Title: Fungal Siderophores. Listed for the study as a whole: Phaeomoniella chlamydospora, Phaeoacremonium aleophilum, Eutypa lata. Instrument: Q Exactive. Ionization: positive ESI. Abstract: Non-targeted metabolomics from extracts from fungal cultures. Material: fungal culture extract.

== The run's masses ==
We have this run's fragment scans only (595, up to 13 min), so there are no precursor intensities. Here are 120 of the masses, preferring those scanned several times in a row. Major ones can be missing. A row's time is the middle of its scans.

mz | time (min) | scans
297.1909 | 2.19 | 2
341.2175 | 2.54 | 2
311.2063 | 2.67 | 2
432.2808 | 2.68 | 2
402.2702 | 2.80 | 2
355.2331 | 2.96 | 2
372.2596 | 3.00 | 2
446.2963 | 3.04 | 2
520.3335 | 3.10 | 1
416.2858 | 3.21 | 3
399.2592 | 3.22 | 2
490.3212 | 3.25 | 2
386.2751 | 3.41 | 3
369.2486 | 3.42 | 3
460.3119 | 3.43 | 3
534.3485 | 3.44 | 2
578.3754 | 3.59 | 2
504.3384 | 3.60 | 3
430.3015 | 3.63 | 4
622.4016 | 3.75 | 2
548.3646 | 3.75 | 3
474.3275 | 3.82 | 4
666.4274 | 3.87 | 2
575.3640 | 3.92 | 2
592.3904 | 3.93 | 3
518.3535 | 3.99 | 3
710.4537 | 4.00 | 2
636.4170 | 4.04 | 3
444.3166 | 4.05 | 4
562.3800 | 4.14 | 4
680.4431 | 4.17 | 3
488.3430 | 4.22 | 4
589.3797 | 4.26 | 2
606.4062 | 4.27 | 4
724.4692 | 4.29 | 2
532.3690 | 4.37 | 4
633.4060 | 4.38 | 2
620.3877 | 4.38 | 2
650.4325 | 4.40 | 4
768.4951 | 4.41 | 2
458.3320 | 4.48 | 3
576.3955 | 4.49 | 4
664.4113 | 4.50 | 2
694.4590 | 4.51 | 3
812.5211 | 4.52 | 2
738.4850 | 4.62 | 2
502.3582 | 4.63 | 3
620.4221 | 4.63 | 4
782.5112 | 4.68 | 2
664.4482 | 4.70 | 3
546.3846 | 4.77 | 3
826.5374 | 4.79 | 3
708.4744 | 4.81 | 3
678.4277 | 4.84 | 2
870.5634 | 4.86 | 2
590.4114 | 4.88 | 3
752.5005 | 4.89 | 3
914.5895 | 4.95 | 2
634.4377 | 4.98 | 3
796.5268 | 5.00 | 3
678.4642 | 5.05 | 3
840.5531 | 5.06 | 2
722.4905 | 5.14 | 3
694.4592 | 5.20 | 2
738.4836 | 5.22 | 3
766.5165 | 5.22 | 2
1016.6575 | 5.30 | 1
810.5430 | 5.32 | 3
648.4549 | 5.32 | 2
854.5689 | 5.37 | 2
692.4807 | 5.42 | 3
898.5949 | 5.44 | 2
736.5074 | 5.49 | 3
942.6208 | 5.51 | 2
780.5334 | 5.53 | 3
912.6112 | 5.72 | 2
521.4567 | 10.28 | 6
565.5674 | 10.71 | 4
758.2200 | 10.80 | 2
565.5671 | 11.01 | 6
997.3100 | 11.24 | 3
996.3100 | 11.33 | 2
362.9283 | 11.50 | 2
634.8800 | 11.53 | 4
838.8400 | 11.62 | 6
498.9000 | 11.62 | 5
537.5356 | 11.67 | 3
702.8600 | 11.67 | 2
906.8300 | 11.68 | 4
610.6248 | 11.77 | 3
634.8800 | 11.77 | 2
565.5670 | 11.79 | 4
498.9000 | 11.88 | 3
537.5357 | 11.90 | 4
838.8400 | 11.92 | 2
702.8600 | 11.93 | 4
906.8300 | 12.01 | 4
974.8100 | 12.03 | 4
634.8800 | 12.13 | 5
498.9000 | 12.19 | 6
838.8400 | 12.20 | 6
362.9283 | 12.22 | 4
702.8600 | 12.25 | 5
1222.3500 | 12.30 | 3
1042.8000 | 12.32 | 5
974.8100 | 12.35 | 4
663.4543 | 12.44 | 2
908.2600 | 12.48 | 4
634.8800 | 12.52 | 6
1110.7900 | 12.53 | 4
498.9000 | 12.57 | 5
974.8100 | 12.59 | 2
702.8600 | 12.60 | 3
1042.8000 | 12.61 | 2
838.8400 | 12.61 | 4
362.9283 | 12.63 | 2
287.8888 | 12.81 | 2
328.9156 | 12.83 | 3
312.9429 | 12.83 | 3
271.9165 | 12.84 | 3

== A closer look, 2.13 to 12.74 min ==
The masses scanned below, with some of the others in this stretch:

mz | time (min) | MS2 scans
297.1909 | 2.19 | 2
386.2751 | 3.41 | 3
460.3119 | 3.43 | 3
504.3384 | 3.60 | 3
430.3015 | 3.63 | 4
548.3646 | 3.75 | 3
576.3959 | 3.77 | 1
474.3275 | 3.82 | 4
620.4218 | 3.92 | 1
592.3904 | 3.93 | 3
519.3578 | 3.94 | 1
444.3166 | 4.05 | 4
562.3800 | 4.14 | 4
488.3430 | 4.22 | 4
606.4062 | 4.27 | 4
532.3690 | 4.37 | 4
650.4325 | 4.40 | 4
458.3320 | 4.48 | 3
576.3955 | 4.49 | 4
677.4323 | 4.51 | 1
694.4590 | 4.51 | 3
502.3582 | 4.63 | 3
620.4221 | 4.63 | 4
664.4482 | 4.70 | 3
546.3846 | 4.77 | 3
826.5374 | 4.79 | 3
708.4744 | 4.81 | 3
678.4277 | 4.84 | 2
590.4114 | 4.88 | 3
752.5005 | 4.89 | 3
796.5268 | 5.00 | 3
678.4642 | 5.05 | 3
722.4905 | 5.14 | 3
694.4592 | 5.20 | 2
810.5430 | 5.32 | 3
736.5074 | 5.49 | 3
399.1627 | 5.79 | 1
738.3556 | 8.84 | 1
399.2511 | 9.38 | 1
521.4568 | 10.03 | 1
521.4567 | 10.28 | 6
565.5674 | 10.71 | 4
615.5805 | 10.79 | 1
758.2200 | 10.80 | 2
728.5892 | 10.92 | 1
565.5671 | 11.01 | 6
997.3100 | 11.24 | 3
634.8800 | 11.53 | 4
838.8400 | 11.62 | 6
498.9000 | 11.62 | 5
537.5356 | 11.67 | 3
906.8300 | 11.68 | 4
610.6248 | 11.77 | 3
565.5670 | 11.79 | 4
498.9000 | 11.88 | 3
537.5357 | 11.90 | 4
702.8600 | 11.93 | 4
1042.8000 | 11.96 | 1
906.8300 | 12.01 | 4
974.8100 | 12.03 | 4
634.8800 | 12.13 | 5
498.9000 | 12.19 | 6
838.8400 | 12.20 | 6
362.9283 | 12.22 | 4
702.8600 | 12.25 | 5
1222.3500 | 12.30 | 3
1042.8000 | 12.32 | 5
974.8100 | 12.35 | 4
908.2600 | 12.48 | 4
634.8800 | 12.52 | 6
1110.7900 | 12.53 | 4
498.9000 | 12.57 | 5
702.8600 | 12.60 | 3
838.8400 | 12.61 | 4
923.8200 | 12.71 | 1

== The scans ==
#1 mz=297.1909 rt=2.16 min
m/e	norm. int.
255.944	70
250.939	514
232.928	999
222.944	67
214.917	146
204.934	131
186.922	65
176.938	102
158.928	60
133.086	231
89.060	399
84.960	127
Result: Ion C13H29O7+, likely [M+H]+ of C13H28O7; structure open. Much of the strong signal is not assigned to this ion.

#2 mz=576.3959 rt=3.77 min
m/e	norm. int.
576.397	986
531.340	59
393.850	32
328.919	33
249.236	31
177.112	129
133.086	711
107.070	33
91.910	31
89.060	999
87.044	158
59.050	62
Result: Ion C26H58NO12+, likely [M+NH4]+ of C26H54O12; structure open. Estimated probability 0.83. Class: Organooxygen compounds.
Peak assignments: 576.397: C26H58NO12+ precursor | 531.340: C24H51O12+ | 89.060: C4H9O2+ | 87.044: C4H7O2+ | 59.050: C3H7O+
Chance of each structure for C26H54O12 [M+NH4]+: CCCCOCCOCCOCCOCCOCCOCCOCCOCCOCCOCCOCCO, p=0.20 | CC(C)(C)OCCOCCOCCOCCOCCOCCOCCOCCOCCOCCOCCO (in silico), p=0.04 | not listed, p=0.76

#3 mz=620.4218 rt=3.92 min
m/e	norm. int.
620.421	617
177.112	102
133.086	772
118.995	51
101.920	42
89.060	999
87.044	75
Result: Best ion formula, uncertain: C28H62NO13+. Estimated probability 0.51.
Peak assignments: 620.421: C28H62NO13+ precursor | 89.060: C4H9O2+ | 87.044: C4H7O2+

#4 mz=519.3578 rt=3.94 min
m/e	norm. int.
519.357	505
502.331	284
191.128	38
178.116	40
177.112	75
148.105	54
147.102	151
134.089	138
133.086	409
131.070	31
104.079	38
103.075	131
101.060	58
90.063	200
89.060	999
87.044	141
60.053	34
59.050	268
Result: Ion C23H52NO11+, likely [M+NH4]+ of C23H48O11; structure open. Estimated probability 0.90. Class: Organooxygen compounds. What was isolated is the M+1 isotope of that ion.

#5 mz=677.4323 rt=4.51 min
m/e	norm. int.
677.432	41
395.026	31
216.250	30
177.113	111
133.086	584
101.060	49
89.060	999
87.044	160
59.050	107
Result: Best ion formula, uncertain: C31H65O15+. Estimated probability 0.69. Class: Organooxygen compounds.
Peak assignments: 677.432: C31H65O15+ precursor | 101.060: C5H9O2+ | 89.060: C4H9O2+ | 87.044: C4H7O2+ | 59.050: C3H7O+

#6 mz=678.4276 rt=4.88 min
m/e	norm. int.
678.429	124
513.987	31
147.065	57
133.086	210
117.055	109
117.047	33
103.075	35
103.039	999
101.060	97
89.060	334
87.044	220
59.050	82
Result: Ion C30H64NO15+, likely [M+NH4]+ of C30H60O15; structure open. Estimated probability 0.98. Class: Carboxylic acids and derivatives.
Peak assignments: 678.429: C30H64NO15+ precursor | 147.065: C6H11O4+ | 117.055: C5H9O3+ | 103.039: C4H7O3+ | 101.060: C5H9O2+ | 89.060: C4H9O2+ | 87.044: C4H7O2+ | 59.050: C3H7O+
Chance of each structure for C30H60O15 [M+NH4]+: CC(C)(C)OC(=O)COCCOCCOCCOCCOCCOCCOCCOCCOCCOCCOCCOCCO, p=0.16 | COC(=O)COCCOCCOCCOCCOCCOCCOCCOCCOCCOCCOCCOCCOC(C)C, p=0.08 | not listed, p=0.76

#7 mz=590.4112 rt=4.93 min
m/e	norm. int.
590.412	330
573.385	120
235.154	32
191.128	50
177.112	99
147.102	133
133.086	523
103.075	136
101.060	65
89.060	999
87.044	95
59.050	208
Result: Ion C27H60NO12+, likely [M+NH4]+ of C27H56O12; structure open. Estimated probability 0.97. Class: Organooxygen compounds.
Peak assignments: 590.412: C27H60NO12+ precursor | 573.385: C27H57O12+ | 191.128: C9H19O4+ | 147.102: C7H15O3+ | 103.075: C5H11O2+ | 101.060: C5H9O2+ | 89.060: C4H9O2+ | 87.044: C4H7O2+ | 59.050: C3H7O+

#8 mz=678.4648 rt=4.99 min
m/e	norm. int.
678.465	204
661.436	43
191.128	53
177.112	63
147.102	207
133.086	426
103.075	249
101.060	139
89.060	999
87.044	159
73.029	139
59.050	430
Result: Ion C31H68NO14+, likely [M+NH4]+ of C31H64O14; structure open. Estimated probability 0.95. Class: Organooxygen compounds.
Peak assignments: 678.465: C31H68NO14+ precursor | 661.436: C31H65O14+ | 191.128: C9H19O4+ | 147.102: C7H15O3+ | 103.075: C5H11O2+ | 101.060: C5H9O2+ | 89.060: C4H9O2+ | 87.044: C4H7O2+ | 73.029: C3H5O2+ | 59.050: C3H7O+

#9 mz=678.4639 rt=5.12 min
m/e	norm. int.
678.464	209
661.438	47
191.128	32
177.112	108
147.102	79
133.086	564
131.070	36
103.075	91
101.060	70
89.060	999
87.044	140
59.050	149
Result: Ion C31H68NO14+, likely [M+NH4]+ of C31H64O14; structure open. Estimated probability 0.95. Class: Organooxygen compounds.
Peak assignments: 678.464: C31H68NO14+ precursor | 661.438: C31H65O14+ | 147.102: C7H15O3+ | 103.075: C5H11O2+ | 101.060: C5H9O2+ | 89.060: C4H9O2+ | 87.044: C4H7O2+ | 59.050: C3H7O+

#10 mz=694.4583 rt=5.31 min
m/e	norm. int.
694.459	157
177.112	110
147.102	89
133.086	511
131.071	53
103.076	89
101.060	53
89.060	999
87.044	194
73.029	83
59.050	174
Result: Ion C31H68NO15+, likely [M+NH4]+ of C31H64O15; structure open. Estimated probability 0.85. Class: Organooxygen compounds.
Peak assignments: 694.459: C31H68NO15+ precursor | 147.102: C7H15O3+ | 131.071: C6H11O3+ | 103.076: C5H11O2+ | 101.060: C5H9O2+ | 89.060: C4H9O2+ | 87.044: C4H7O2+ | 73.029: C3H5O2+ | 59.050: C3H7O+

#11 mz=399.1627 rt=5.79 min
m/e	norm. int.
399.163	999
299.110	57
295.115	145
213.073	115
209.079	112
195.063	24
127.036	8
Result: Best ion formula, uncertain: C17H28NaO9+. Estimated probability 0.79.
Peak assignments: 399.163: C17H28NaO9+ precursor | 195.063: C8H12NaO4+ | 127.036: C4H8NaO3+

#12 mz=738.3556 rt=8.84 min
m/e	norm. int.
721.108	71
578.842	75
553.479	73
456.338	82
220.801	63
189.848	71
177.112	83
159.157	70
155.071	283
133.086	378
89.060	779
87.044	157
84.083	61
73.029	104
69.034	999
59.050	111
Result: Ion C33H56NO17+, likely [M+NH4]+ of C33H52O17; structure open. Estimated probability 0.86. Class: Carboxylic acids and derivatives. Another ion of the same compound would help confirm this.
Peak assignments: 155.071: C8H11O3+ | 89.060: C4H9O2+ | 87.044: C4H7O2+ | 73.029: C3H5O2+ | 69.034: C4H5O+ | 59.050: C3H7O+

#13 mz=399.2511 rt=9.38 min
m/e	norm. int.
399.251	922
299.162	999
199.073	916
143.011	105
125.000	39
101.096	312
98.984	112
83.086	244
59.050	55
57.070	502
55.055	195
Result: C18H39O7P, seen as [M+H]+. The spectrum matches Tri(butoxyethyl)phosphate, C(C)CCOCCOP(=O)(OCCOCCCC)OCCOCCCC (MSI level 2). Compound class: Organic acids and derivatives > Organic phosphoric acids and derivatives.
Peak assignments: 399.251: C18H40O7P+ precursor | 299.162: C12H28O6P+ | 199.073: C6H16O5P+ | 143.011: C2H8O5P+ | 125.000: C2H6O4P+ | 101.096: C6H13O+ | 98.984: H4O4P+ | 83.086: C6H11+ | 59.050: C3H7O+ | 57.070: C4H9+ | 55.055: C4H7+

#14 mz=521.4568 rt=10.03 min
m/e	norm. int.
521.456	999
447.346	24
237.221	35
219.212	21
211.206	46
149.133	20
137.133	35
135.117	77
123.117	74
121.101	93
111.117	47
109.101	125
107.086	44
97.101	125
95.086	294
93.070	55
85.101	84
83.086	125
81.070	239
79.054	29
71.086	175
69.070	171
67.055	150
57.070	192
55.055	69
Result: Ion C33H61O4+, likely [M+H-H2O]+ of C33H62O5; structure open. Estimated probability 0.93. Class: Glycerolipids.
Peak assignments: 521.456: C33H61O4+ precursor | 237.221: C16H29O+ | 219.212: C16H27+ | 211.206: C14H27O+ | 149.133: C11H17+ | 137.133: C10H17+ | 135.117: C10H15+ | 123.117: C9H15+ | 121.101: C9H13+ | 111.117: C8H15+ | 109.101: C8H13+ | 107.086: C8H11+ | 97.101: C7H13+ | 95.086: C7H11+ | 93.070: C7H9+ | 85.101: C6H13+ | 83.086: C6H11+ | 81.070: C6H9+ | 79.054: C6H7+ | 71.086: C5H11+ | 69.070: C5H9+ | 67.055: C5H7+ | 57.070: C4H9+ | 55.055: C4H7+

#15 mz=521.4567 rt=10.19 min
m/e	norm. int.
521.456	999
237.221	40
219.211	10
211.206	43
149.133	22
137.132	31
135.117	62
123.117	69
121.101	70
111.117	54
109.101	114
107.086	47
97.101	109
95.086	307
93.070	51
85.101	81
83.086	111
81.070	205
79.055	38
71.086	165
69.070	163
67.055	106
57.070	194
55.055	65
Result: Ion C33H61O4+, likely [M+H-H2O]+ of C33H62O5; structure open. Estimated probability 0.93. Class: Glycerolipids.
Peak assignments: 521.456: C33H61O4+ precursor | 237.221: C16H29O+ | 211.206: C14H27O+ | 149.133: C11H17+ | 137.132: C10H17+ | 135.117: C10H15+ | 123.117: C9H15+ | 121.101: C9H13+ | 111.117: C8H15+ | 109.101: C8H13+ | 107.086: C8H11+ | 97.101: C7H13+ | 95.086: C7H11+ | 93.070: C7H9+ | 85.101: C6H13+ | 83.086: C6H11+ | 81.070: C6H9+ | 79.055: C6H7+ | 71.086: C5H11+ | 69.070: C5H9+ | 67.055: C5H7+ | 57.070: C4H9+ | 55.055: C4H7+

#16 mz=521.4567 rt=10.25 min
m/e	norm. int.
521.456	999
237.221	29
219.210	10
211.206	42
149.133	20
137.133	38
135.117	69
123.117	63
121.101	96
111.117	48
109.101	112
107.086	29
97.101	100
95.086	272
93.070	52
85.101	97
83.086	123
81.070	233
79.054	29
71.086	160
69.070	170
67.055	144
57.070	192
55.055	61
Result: Ion C33H61O4+, likely [M+H-H2O]+ of C33H62O5; structure open. Estimated probability 0.93. Class: Glycerolipids.
Peak assignments: 521.456: C33H61O4+ precursor | 237.221: C16H29O+ | 211.206: C14H27O+ | 149.133: C11H17+ | 137.133: C10H17+ | 135.117: C10H15+ | 123.117: C9H15+ | 121.101: C9H13+ | 111.117: C8H15+ | 109.101: C8H13+ | 107.086: C8H11+ | 97.101: C7H13+ | 95.086: C7H11+ | 93.070: C7H9+ | 85.101: C6H13+ | 83.086: C6H11+ | 81.070: C6H9+ | 79.054: C6H7+ | 71.086: C5H11+ | 69.070: C5H9+ | 67.055: C5H7+ | 57.070: C4H9+ | 55.055: C4H7+

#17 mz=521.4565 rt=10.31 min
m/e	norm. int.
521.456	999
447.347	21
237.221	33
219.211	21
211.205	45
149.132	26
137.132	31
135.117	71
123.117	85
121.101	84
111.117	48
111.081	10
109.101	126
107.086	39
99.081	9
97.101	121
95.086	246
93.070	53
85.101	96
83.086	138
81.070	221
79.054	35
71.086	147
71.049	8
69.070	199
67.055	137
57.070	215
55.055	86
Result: Ion C33H61O4+, likely [M+H-H2O]+ of C33H62O5; structure open. Estimated probability 0.93. Class: Glycerolipids.
Peak assignments: 521.456: C33H61O4+ precursor | 237.221: C16H29O+ | 219.211: C16H27+ | 211.205: C14H27O+ | 149.132: C11H17+ | 137.132: C10H17+ | 135.117: C10H15+ | 123.117: C9H15+ | 121.101: C9H13+ | 111.117: C8H15+ | 111.081: C7H11O+ | 109.101: C8H13+ | 107.086: C8H11+ | 97.101: C7H13+ | 95.086: C7H11+ | 93.070: C7H9+ | 85.101: C6H13+ | 83.086: C6H11+ | 81.070: C6H9+ | 79.054: C6H7+ | 71.086: C5H11+ | 69.070: C5H9+ | 67.055: C5H7+ | 57.070: C4H9+ | 55.055: C4H7+

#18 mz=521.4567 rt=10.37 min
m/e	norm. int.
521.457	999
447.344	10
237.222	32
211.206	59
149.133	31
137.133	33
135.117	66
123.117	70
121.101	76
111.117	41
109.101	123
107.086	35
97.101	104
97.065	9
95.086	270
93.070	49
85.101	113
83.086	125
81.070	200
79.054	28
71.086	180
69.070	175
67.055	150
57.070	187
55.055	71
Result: Ion C33H61O4+, likely [M+H-H2O]+ of C33H62O5; structure open. Estimated probability 0.93. Class: Glycerolipids.
Peak assignments: 521.457: C33H61O4+ precursor | 237.222: C16H29O+ | 211.206: C14H27O+ | 149.133: C11H17+ | 137.133: C10H17+ | 135.117: C10H15+ | 123.117: C9H15+ | 121.101: C9H13+ | 111.117: C8H15+ | 109.101: C8H13+ | 107.086: C8H11+ | 97.101: C7H13+ | 95.086: C7H11+ | 93.070: C7H9+ | 85.101: C6H13+ | 83.086: C6H11+ | 81.070: C6H9+ | 79.054: C6H7+ | 71.086: C5H11+ | 69.070: C5H9+ | 67.055: C5H7+ | 57.070: C4H9+ | 55.055: C4H7+

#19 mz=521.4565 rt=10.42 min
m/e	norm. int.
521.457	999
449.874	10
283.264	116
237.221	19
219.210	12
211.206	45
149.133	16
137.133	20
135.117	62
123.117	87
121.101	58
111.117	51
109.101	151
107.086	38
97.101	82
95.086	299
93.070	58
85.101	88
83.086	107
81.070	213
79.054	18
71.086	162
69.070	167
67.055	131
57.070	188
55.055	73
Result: Ion C33H61O4+, likely [M+H-H2O]+ of C33H62O5; structure open. Estimated probability 0.93. Class: Glycerolipids.
Peak assignments: 521.457: C33H61O4+ precursor | 283.264: C18H35O2+ | 237.221: C16H29O+ | 211.206: C14H27O+ | 149.133: C11H17+ | 137.133: C10H17+ | 135.117: C10H15+ | 123.117: C9H15+ | 121.101: C9H13+ | 111.117: C8H15+ | 109.101: C8H13+ | 107.086: C8H11+ | 97.101: C7H13+ | 95.086: C7H11+ | 93.070: C7H9+ | 85.101: C6H13+ | 83.086: C6H11+ | 81.070: C6H9+ | 79.054: C6H7+ | 71.086: C5H11+ | 69.070: C5H9+ | 67.055: C5H7+ | 57.070: C4H9+ | 55.055: C4H7+

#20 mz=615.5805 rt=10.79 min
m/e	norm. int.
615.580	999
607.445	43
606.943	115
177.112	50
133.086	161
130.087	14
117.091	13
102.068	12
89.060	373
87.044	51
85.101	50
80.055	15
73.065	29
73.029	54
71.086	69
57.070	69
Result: [M+Na]+ of C38H76N2O2; probably CCCCCCCCCCCCCCCCCC(=O)NCCNC(=O)CCCCCCCCCCCCCCCCC or a near isomer. Estimated probability 0.71. Class: Fatty Acyls. Another ion of the same compound would help confirm this.
Peak assignments: 615.580: C38H76N2NaO2+ precursor | 87.044: C4H7O2+ | 85.101: C6H13+ | 73.065: C4H9O+ | 73.029: C3H5O2+ | 71.086: C5H11+ | 57.070: C4H9+

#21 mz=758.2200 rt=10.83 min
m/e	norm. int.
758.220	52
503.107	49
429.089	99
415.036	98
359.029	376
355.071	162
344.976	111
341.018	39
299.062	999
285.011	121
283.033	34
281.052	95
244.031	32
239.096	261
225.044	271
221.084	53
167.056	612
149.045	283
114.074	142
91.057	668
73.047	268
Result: Reads as siloxane background ion. Estimated probability 0.95.

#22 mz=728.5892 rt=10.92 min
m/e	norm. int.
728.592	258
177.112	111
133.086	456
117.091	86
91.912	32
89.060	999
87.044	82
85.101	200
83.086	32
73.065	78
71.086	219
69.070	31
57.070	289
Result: Tentatively CCCCCCCCCCCCCCCCCCOCCOCCOCCOCCOCCOCCOCCOCCOCCOCCO or a related isomer (C38H78O11, [M+NH4]+). Estimated probability 0.70. Class: Organooxygen compounds.
Peak assignments: 728.592: C38H82NO11+ precursor | 117.091: C6H13O2+ | 87.044: C4H7O2+ | 85.101: C6H13+ | 73.065: C4H9O+ | 71.086: C5H11+ | 57.070: C4H9+

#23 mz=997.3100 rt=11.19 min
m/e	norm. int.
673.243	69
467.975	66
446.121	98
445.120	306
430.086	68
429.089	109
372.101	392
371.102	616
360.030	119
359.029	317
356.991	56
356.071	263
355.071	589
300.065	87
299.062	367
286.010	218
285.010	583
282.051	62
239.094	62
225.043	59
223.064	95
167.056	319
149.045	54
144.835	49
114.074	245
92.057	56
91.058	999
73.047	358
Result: Reads as siloxane background ion. Estimated probability 0.95.

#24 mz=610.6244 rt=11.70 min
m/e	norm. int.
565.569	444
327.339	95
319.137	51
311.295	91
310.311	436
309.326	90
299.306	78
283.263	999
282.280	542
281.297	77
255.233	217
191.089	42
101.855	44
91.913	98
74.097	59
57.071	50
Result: Composition C38H80N3O2+; not identified further. Another ion of the same compound would help confirm this. Estimated probability 0.98.
Peak assignments: 565.569: C36H73N2O2+ | 327.339: C20H43N2O+ | 311.295: C20H39O2+ | 310.311: C20H40NO+ | 309.326: C20H41N2+ | 299.306: C18H39N2O+ | 283.263: C18H35O2+ | 282.280: C18H36NO+ | 281.297: C18H37N2+ | 255.233: C16H31O2+ | 74.097: C4H12N+ | 57.071: C4H9+

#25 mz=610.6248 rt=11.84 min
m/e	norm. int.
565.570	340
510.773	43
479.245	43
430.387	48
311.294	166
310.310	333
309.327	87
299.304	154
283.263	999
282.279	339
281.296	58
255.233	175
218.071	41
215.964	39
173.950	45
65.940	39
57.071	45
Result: Composition C38H80N3O2+; not identified further. Another ion of the same compound would help confirm this. Estimated probability 0.95.
Peak assignments: 565.570: C36H73N2O2+ | 311.294: C20H39O2+ | 310.310: C20H40NO+ | 309.327: C20H41N2+ | 299.304: C18H39N2O+ | 283.263: C18H35O2+ | 282.279: C18H36NO+ | 281.296: C18H37N2+ | 255.233: C16H31O2+ | 57.071: C4H9+

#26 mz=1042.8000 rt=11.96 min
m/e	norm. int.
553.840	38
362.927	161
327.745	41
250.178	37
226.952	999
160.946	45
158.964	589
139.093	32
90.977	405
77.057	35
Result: Reads as salt cluster ion. Estimated probability 0.90.

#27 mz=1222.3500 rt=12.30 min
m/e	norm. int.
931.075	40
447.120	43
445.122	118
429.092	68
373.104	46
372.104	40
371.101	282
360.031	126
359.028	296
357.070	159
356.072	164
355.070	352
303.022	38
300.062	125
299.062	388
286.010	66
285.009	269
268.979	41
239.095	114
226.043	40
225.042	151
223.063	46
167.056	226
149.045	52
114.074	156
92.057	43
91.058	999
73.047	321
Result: Reads as siloxane background ion. Estimated probability 0.95.

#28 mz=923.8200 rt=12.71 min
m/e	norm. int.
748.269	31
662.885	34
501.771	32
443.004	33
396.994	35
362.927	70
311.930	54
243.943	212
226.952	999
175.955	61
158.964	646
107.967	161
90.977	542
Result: Reads as salt cluster ion (C12H12NO27Na14+). Estimated probability 0.84.

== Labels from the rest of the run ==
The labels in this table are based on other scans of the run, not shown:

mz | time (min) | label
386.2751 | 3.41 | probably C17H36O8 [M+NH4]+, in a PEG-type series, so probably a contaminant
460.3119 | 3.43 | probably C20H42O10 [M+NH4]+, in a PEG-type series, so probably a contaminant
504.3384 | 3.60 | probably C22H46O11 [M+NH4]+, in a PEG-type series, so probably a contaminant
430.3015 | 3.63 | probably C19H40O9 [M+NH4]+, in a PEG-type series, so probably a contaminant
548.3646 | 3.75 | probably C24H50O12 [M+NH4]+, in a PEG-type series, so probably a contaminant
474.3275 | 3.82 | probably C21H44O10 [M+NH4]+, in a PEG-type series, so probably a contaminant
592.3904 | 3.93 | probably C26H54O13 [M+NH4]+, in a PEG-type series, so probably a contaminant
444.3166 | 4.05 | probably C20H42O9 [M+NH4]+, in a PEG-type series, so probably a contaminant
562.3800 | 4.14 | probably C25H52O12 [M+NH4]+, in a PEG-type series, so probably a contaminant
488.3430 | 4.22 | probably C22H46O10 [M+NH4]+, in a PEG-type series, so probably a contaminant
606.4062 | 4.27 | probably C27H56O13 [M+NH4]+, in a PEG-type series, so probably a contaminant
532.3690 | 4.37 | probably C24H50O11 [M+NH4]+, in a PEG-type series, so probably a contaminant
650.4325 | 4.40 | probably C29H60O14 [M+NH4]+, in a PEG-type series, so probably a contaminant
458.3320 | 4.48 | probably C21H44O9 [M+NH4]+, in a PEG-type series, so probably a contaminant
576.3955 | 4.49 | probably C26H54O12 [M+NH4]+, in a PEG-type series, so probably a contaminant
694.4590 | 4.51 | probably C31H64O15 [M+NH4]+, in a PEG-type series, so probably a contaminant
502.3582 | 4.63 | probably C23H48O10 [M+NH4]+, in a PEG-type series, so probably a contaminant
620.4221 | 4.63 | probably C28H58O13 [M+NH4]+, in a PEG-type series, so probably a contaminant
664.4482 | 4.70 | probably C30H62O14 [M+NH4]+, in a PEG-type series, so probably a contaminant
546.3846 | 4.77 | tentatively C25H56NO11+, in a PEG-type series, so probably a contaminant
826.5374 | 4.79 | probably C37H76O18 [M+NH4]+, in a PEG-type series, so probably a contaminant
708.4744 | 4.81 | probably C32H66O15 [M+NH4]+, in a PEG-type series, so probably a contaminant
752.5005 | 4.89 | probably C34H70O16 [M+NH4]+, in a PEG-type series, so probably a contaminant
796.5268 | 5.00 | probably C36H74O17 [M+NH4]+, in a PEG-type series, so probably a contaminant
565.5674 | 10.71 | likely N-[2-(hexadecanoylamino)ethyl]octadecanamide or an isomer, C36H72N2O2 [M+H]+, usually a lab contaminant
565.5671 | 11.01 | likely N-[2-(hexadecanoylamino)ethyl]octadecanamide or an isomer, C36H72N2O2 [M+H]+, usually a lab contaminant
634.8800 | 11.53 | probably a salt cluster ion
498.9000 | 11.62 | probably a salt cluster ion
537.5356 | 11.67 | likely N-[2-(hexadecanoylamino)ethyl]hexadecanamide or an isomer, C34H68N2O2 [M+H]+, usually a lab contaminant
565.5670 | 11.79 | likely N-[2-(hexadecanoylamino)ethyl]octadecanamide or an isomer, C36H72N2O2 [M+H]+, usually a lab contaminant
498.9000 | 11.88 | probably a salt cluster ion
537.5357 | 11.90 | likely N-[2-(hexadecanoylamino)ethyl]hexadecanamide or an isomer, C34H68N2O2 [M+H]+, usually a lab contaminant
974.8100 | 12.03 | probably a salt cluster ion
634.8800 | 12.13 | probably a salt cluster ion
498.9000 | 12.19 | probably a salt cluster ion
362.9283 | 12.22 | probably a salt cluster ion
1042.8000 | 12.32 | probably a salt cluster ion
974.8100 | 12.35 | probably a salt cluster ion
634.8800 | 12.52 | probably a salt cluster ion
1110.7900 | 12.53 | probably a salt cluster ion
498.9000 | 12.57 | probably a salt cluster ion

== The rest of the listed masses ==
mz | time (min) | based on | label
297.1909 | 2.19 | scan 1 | probably C13H28O7 [M+H]+ (the spectrum may be mixed)
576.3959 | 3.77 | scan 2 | probably C26H54O12 [M+NH4]+
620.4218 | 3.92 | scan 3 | tentatively C28H62NO13+
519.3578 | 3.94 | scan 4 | perhaps an isotope peak of C23H52NO11+
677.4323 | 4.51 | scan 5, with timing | probably [M+H]+ of the molecule that gives 694.4590 (C31H64O15), in a PEG-type series, so probably a contaminant
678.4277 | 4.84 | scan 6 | probably C30H60O15 [M+NH4]+
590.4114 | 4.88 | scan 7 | probably C27H56O12 [M+NH4]+, in a PEG-type series, so probably a contaminant
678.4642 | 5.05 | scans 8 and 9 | probably C31H64O14 [M+NH4]+, in a PEG-type series, so probably a contaminant
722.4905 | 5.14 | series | probably an ethoxylated polymer, in a series with steps of C2H4O
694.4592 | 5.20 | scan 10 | probably C31H64O15 [M+NH4]+, in a PEG-type series, so probably a contaminant
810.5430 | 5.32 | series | probably an ethoxylated polymer, in a series with steps of C2H4O
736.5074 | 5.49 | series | probably an ethoxylated polymer, in a series with steps of C2H4O
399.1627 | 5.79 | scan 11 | tentatively C17H28NaO9+
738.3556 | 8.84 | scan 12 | probably C33H52O17 [M+NH4]+
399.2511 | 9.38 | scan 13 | putatively Tri(butoxyethyl)phosphate, C18H39O7P [M+H]+, usually a lab contaminant
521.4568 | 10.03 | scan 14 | probably C33H62O5 [M+H-H2O]+
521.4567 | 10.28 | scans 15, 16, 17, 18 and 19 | probably C33H62O5 [M+H-H2O]+
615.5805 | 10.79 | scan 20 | likely CCCCCCCCCCCCCCCCCC(=O)NCCNC(=O)CCCCCCCCCCCCCCCCC or an isomer, C38H76N2O2 [M+Na]+, usually a lab contaminant
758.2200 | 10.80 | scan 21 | probably a siloxane background ion
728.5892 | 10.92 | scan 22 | tentatively CCCCCCCCCCCCCCCCCCOCCOCCOCCOCCOCCOCCOCCOCCOCCOCCO or an isomer, C38H78O11 [M+NH4]+, usually a lab contaminant
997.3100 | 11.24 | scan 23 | probably a siloxane background ion
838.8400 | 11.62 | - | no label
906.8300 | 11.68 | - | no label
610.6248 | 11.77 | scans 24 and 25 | probably C38H80N3O2+
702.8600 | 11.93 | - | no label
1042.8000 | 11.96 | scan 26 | probably a salt cluster ion
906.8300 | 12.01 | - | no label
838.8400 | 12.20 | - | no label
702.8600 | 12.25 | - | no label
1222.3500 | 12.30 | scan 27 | probably a siloxane background ion
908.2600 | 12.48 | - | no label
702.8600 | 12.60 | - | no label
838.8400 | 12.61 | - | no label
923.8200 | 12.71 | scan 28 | probably a salt cluster ion

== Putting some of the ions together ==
- At 4.51 min, 2 masses probably come from one molecule, C31H64O15, in a PEG-type series, so probably a contaminant: 694.4590 [M+NH4]+ and 677.4323 [M+H]+.